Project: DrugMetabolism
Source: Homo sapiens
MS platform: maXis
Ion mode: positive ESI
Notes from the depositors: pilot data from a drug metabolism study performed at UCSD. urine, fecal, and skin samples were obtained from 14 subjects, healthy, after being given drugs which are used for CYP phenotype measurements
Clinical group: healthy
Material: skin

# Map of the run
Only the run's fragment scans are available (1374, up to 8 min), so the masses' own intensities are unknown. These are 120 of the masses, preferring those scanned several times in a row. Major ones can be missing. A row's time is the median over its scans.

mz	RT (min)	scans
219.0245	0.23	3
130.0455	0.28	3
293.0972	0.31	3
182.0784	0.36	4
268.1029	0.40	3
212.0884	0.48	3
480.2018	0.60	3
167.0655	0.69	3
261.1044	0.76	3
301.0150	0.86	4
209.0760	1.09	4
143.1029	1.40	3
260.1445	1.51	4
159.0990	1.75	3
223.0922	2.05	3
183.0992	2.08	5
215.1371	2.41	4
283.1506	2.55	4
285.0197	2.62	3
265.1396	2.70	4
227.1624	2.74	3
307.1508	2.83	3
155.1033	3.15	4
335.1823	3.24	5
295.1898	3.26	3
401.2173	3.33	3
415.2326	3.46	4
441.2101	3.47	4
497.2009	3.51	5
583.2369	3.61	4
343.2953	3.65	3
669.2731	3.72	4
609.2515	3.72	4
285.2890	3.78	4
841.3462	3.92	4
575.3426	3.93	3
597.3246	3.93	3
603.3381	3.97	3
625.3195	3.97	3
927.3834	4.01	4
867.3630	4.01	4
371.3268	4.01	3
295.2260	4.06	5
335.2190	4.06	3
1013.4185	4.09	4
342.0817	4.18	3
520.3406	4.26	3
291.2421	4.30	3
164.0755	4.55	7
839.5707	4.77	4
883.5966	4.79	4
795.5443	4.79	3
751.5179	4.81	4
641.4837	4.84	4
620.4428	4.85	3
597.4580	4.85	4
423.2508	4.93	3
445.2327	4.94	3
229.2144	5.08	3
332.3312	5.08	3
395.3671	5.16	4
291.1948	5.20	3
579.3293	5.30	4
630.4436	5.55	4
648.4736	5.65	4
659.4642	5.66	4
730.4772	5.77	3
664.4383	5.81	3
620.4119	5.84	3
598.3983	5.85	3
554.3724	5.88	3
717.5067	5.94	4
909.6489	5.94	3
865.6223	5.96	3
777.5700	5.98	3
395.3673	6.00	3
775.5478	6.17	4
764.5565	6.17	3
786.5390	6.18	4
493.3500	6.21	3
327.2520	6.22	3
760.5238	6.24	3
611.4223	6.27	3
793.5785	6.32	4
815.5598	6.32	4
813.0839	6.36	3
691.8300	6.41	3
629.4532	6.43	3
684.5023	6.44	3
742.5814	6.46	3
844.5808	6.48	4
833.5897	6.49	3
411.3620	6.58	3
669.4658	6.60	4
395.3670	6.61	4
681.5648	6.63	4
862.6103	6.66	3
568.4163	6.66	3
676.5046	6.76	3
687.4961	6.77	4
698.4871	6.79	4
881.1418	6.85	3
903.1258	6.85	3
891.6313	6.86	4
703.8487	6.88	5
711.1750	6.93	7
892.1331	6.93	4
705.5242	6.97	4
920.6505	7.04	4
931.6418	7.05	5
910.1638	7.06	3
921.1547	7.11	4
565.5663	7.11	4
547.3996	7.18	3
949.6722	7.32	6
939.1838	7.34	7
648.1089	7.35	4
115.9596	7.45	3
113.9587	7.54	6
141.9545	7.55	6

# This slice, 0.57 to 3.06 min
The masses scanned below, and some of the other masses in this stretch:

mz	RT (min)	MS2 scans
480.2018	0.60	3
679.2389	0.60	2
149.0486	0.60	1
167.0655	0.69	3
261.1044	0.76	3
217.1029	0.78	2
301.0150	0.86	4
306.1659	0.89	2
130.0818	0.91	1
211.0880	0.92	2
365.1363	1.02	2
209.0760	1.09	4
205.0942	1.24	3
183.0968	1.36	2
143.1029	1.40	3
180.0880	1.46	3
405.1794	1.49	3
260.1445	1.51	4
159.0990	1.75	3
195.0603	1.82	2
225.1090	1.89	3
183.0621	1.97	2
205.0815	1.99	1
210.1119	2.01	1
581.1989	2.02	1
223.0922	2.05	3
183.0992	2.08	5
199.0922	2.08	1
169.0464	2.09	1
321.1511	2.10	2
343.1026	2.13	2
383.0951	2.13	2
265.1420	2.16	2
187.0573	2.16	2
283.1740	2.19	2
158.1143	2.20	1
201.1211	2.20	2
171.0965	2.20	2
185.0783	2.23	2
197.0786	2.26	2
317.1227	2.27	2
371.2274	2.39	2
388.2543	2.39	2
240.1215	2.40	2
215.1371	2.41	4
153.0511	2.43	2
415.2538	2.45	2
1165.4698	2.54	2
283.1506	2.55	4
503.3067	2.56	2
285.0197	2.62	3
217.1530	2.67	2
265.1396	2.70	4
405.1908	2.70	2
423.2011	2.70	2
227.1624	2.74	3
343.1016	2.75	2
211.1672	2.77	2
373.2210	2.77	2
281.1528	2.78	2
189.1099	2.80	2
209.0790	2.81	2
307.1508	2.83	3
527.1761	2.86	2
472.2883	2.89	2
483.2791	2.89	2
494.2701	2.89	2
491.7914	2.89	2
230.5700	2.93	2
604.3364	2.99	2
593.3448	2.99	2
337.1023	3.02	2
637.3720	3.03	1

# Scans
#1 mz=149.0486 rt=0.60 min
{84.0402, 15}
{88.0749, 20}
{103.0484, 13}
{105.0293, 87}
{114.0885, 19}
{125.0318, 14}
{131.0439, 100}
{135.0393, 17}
Fragments with one fitting formula: 88.0749 C4H10NO+.

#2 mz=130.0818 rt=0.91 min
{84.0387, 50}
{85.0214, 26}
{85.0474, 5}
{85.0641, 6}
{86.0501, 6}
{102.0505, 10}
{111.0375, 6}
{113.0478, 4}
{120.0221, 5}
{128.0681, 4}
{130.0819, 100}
Mass differences fit C2H4 to 102.0505, C2H6O to 84.0387.

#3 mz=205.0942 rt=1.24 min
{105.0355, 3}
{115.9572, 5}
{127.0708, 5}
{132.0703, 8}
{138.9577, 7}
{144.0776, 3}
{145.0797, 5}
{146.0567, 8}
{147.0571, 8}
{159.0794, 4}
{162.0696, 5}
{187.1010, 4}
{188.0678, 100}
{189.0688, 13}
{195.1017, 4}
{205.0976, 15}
C11H12N2O2, seen as [M+H]+; assigned to Tryptophan, NC(Cc1c[nH]c2ccccc12)C(=O)O. (p = 0.93). Class: Indoles and derivatives.
Annotated peaks:
205.0976 C11H13N2O2+ (precursor)
188.0678 C11H10NO2+ loss of NH3
Possible structures for C11H12N2O2 [M+H]+ (probability):
Tryptophan, NC(Cc1c[nH]c2ccccc12)C(=O)O (93%)
none of these (7%)

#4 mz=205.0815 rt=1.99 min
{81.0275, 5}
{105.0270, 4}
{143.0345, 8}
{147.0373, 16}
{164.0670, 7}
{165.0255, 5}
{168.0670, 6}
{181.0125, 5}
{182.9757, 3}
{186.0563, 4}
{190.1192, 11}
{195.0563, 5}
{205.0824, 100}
Tentative composition C10H14NaO3+. This scan alone may not settle the call.

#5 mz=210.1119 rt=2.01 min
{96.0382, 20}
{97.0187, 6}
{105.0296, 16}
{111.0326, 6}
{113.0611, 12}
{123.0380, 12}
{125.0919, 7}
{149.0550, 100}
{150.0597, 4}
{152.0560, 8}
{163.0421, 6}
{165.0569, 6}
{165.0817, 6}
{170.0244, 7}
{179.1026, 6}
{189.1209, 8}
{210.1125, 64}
Ion formula C11H16NO3+; adduct and structure open. This scan alone may not settle the call. Much of the strong signal is not assigned to this ion.

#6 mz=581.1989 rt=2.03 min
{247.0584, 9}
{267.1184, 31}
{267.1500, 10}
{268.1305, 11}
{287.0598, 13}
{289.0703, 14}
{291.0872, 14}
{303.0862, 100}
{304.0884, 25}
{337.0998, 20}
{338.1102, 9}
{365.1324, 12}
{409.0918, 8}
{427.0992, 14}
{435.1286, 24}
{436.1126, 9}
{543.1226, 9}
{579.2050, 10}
Tentative formulas, best first: C24H38O14P+ 0.10.

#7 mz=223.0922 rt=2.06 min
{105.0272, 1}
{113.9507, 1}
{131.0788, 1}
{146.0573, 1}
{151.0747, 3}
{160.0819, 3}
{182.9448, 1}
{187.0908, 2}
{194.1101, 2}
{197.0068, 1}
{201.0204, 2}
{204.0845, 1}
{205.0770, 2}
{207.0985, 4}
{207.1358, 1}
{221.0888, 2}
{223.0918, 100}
Tentative composition C10H16NaO4+. This scan alone may not settle the call.

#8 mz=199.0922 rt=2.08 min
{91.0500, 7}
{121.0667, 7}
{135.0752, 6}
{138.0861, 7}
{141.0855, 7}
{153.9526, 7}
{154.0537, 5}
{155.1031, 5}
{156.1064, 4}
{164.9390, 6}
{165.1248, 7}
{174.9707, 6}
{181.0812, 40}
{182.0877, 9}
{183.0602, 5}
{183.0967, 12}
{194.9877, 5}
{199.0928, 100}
Mass differences fit H2O to 181.0812, CO2 to 155.1031, CH2O2 + H2O to 135.0752. Tentative formulas, best first: C5H15N2O6+ 0.30.

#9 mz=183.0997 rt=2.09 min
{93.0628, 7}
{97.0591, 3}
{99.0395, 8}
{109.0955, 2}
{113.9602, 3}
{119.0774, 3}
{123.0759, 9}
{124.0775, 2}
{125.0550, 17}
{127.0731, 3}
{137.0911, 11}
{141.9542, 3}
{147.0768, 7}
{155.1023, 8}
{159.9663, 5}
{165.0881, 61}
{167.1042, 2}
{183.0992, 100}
Tentative composition C10H15O3+.

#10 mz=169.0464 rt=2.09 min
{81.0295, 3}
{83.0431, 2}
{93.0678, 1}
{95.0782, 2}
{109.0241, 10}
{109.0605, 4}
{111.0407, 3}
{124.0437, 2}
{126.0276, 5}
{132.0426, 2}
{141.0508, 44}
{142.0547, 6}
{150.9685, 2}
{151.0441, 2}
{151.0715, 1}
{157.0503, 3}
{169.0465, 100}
Tentative composition C6H10NaO4+. This scan alone may not settle the call. (p = 0.69).
Annotated peaks:
169.0465 C6H10NaO4+ (precursor)
141.0508 C5H10NaO3+ loss of CO
111.0407 C4H8NaO2+ loss of C2H2O2
109.0241 C4H6NaO2+ loss of C2H4O2
81.0295 C3H6NaO+ loss of C3H4O3

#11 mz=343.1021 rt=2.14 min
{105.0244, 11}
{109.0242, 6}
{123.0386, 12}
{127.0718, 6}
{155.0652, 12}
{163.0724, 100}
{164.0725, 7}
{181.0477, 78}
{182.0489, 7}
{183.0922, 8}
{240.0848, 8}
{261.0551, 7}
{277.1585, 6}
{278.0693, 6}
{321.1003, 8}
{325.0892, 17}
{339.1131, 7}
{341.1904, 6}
Ion formula C15H19O9+; adduct and structure open. This scan alone may not settle the call. Much of the strong signal is not assigned to this ion.

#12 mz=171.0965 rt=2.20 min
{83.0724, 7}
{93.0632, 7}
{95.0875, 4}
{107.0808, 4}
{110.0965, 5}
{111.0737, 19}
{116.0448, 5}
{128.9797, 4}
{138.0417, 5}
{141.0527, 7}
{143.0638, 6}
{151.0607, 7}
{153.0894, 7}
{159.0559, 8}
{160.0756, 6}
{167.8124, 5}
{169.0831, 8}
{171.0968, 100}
Mass differences fit C2H4 to 143.0638, CH2O2 + H2O to 107.0808. Fragments with one fitting formula: 110.0965 C7H12N+.

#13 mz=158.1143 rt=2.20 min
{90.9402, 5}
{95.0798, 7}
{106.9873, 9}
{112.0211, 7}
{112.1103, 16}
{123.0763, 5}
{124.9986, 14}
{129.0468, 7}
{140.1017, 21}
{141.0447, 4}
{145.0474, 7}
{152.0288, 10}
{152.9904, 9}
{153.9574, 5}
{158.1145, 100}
Mass differences fit H2O + NH3 to 123.0763. Fragments with one fitting formula: 112.1103 C7H14N+.

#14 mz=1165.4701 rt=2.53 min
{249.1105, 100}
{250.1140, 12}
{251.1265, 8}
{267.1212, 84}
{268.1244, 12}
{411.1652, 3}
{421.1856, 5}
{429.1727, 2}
Ion formula C56H77O26+; adduct and structure open. (p = 1.00). Class: Lignan glycosides.
Annotated peaks:
267.1212 C14H19O5+
251.1265 C14H19O4+
249.1105 C14H17O4+

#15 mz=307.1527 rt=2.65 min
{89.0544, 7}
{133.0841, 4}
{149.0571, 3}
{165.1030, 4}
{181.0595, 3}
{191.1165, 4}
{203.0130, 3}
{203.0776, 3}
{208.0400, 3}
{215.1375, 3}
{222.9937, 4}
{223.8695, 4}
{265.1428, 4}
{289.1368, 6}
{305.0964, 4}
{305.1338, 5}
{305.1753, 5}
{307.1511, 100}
Tentative composition C17H23O5+. This scan alone may not settle the call.

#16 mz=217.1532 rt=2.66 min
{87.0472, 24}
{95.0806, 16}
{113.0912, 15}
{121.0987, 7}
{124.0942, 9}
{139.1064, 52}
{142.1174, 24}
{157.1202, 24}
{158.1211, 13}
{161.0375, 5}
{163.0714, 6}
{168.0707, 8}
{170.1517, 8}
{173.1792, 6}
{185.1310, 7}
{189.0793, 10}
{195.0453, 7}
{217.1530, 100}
Tentative composition C10H21N2O3+. This scan alone may not settle the call.

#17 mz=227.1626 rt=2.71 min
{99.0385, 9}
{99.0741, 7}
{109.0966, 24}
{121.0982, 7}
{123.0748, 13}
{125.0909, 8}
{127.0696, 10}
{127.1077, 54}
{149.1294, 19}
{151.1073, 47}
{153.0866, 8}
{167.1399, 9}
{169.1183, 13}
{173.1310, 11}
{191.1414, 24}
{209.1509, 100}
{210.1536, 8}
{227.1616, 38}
Ion formula C13H23O3+; adduct and structure open. This scan alone may not settle the call.

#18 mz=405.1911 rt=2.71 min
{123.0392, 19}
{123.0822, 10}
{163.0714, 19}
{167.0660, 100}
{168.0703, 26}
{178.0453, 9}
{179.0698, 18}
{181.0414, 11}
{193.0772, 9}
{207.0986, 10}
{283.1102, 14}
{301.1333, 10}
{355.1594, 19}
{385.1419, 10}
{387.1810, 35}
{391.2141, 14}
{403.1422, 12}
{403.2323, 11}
Ion formula C22H29O7+; adduct and structure open. This scan alone may not settle the call. Much of the strong signal is not assigned to this ion.

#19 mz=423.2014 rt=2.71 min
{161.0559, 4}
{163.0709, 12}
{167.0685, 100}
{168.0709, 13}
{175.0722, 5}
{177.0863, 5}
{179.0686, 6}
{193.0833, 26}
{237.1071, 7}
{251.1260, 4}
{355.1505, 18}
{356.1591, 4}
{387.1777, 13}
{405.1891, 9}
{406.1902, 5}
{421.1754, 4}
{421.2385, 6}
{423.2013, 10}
[M+H]+ of C22H30O8; best candidate, uncertain: 5,5'-Dimethoxysecoisolariciresinol, COc1cc(CC(CO)C(CO)Cc2cc(OC)c(O)c(OC)c2)cc(OC)c1O. (p = 0.56). Class: Dibenzylbutane lignans.
Annotated peaks:
423.2013 C22H31O8+ (precursor)
405.1891 C22H29O7+ loss of H2O
387.1777 C22H27O6+ loss of 2 H2O
355.1505 C21H23O5+
251.1260 C14H19O4+ loss of C8H12O4
193.0833 C11H13O3+
179.0686 C10H11O3+
167.0685 C9H11O3+
Possible structures for C22H30O8 [M+H]+ (probability):
5,5'-Dimethoxysecoisolariciresinol, COc1cc(CC(CO)C(CO)Cc2cc(OC)c(O)c(OC)c2)cc(OC)c1O (56%)
none of these (44%)

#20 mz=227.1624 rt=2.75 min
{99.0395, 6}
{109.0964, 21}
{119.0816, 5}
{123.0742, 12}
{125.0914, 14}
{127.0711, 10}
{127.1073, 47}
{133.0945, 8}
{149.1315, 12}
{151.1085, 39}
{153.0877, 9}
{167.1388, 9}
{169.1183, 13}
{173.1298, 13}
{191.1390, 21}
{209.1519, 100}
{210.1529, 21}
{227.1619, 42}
Ion formula C13H23O3+; adduct and structure open. This scan alone may not settle the call.

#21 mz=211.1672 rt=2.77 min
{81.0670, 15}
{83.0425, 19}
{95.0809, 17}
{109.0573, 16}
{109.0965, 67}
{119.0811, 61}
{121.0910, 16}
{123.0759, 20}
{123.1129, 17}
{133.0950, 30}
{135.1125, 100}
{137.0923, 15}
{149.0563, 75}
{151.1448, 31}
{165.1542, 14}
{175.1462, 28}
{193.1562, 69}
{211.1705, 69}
Ion formula C13H23O2+; adduct and structure open. This scan alone may not settle the call. Much of the strong signal is not assigned to this ion.

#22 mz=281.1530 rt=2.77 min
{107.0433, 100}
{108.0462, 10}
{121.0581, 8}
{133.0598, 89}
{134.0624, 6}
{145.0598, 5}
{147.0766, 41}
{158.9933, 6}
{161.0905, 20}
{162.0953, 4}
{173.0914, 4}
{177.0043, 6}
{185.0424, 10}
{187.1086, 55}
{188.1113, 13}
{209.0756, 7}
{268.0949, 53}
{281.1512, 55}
Tentative composition C19H21O2+. Another ion of the same compound would help confirm this. Much of the strong signal is not assigned to this ion.

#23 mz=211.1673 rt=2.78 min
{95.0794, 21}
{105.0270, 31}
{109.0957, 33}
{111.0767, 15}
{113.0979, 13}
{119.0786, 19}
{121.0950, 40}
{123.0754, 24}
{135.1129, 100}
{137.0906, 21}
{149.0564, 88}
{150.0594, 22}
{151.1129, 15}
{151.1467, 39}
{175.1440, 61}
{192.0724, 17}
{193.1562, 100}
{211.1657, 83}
Ion formula C13H23O2+; adduct and structure open. This scan alone may not settle the call.

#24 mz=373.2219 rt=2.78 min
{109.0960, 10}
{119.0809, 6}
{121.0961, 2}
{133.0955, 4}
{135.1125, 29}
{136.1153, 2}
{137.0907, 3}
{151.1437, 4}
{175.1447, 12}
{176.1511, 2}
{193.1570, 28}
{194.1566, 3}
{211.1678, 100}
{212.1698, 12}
Likely formula C19H32O7 ([M+H]+, ion C19H33O7+). This scan alone may not settle the call. (p = 0.74).
Annotated peaks:
211.1678 C13H23O2+ loss of C6H10O5
193.1570 C13H21O+ loss of C6H12O6

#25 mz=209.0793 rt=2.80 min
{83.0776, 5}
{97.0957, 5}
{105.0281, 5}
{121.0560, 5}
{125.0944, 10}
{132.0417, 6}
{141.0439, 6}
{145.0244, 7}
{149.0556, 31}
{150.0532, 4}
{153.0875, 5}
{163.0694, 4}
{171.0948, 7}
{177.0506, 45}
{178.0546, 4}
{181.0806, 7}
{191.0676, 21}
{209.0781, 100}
Tentative composition C11H13O4+.

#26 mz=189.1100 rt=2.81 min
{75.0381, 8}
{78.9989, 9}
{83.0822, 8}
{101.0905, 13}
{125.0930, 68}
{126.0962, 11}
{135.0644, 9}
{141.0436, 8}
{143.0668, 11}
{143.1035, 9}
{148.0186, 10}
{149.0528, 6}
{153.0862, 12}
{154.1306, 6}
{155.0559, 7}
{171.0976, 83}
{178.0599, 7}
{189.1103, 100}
Tentative composition C9H17O4+. This scan alone may not settle the call.

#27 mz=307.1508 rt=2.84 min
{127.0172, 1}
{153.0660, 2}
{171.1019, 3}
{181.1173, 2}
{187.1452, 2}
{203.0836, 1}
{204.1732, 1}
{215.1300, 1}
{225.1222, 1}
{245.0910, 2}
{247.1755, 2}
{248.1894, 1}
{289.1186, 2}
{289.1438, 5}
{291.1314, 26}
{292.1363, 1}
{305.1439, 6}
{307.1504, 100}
Tentative composition C15H24NaO5+. This scan alone may not settle the call.

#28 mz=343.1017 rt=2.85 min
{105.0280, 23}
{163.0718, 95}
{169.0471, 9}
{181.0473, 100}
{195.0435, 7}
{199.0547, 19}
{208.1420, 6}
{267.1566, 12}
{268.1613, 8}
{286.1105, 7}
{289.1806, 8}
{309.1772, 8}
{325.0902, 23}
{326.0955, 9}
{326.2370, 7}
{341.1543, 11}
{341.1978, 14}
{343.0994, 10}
Tentative composition C15H19O9+. This scan alone may not settle the call. Much of the strong signal is not assigned to this ion.

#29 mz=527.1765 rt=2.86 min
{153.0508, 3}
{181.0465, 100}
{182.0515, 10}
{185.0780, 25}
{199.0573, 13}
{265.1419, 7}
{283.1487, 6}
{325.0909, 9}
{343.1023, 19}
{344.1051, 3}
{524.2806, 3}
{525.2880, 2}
Ion formula C24H31O13+; adduct and structure open. This scan alone may not settle the call. Much of the strong signal is not assigned to this ion.

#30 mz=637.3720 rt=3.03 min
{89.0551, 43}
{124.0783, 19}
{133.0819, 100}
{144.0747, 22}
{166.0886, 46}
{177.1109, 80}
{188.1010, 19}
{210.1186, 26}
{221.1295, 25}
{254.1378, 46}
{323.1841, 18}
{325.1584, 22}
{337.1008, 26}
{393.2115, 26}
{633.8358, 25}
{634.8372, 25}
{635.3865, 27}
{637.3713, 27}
Fragments with one fitting formula: 144.0747 C5H10N3O2+.

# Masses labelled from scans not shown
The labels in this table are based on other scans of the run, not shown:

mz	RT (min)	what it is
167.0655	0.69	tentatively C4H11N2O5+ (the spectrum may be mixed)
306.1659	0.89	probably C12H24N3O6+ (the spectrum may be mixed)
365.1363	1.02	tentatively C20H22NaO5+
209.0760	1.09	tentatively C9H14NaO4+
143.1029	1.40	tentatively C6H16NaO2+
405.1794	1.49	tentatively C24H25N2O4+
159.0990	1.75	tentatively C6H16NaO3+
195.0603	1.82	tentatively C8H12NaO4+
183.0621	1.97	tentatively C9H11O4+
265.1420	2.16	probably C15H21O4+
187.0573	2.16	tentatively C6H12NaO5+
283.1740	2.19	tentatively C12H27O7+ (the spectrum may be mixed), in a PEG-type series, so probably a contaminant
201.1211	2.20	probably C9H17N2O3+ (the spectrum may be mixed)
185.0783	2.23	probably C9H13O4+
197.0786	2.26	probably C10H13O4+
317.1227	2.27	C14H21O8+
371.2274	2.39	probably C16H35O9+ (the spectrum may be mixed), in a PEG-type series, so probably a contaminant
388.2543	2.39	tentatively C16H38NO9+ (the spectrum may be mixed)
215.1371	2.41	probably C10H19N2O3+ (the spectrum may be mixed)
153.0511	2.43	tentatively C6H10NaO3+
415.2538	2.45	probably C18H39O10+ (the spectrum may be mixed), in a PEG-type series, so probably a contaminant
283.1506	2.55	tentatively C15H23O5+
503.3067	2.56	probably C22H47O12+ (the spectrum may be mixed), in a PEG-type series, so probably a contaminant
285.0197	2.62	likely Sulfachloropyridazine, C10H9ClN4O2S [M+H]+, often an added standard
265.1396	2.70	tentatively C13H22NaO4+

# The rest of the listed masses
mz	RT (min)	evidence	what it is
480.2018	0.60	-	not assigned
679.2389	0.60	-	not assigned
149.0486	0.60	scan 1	not assigned
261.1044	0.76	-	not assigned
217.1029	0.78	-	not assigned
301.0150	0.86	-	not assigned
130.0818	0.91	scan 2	not assigned
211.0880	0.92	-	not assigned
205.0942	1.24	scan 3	Tryptophan, C11H12N2O2 [M+H]+
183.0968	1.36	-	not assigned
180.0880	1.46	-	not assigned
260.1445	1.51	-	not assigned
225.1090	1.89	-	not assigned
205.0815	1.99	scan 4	tentatively C10H14NaO3+
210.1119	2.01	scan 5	probably C11H16NO3+ (the spectrum may be mixed)
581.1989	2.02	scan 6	not assigned
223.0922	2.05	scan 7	tentatively C10H16NaO4+
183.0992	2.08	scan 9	tentatively C10H15O3+
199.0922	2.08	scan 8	not assigned
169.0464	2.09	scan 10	tentatively C6H10NaO4+
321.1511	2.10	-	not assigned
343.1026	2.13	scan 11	probably C15H19O9+ (the spectrum may be mixed)
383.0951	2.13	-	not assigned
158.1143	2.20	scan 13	not assigned
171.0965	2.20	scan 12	not assigned
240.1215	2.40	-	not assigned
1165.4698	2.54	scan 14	C56H77O26+
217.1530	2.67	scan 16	tentatively C10H21N2O3+
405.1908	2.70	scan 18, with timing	probably [M+H-H2O]+ of the molecule that gives 423.2011 (tentatively 5,5'-Dimethoxysecoisolariciresinol)
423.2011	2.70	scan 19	tentatively 5,5'-Dimethoxysecoisolariciresinol, C22H30O8 [M+H]+
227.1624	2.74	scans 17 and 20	probably C13H23O3+
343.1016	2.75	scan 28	tentatively C15H19O9+ (the spectrum may be mixed)
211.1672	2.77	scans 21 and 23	probably C13H23O2+ (the spectrum may be mixed)
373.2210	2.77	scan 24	probably C19H32O7 [M+H]+
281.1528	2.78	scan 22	tentatively C19H21O2+ (the spectrum may be mixed)
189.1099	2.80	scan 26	tentatively C9H17O4+
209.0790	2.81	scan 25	tentatively C11H13O4+
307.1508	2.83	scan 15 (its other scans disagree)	tentatively C17H23O5+
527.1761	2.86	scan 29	probably C24H31O13+ (the spectrum may be mixed)
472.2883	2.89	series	probably a PEG-type polymer or detergent, in a series 44.026 Da apart in neutral mass
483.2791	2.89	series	probably a PEG-type polymer or detergent, in a series 44.026 Da apart in neutral mass
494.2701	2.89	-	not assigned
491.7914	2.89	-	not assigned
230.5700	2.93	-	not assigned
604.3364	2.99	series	probably a PEG-type polymer or detergent, in a series 44.026 Da apart in neutral mass
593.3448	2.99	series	probably a PEG-type polymer or detergent, in a series 44.026 Da apart in neutral mass
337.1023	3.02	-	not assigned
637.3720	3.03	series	probably a PEG-type polymer or detergent, in a series 44.026 Da apart in neutral mass

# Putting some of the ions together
- At 2.70 min, 2 masses probably come from one molecule, tentatively 5,5'-Dimethoxysecoisolariciresinol (C22H30O8): 423.2011 [M+H]+ and 405.1908 [M+H-H2O]+.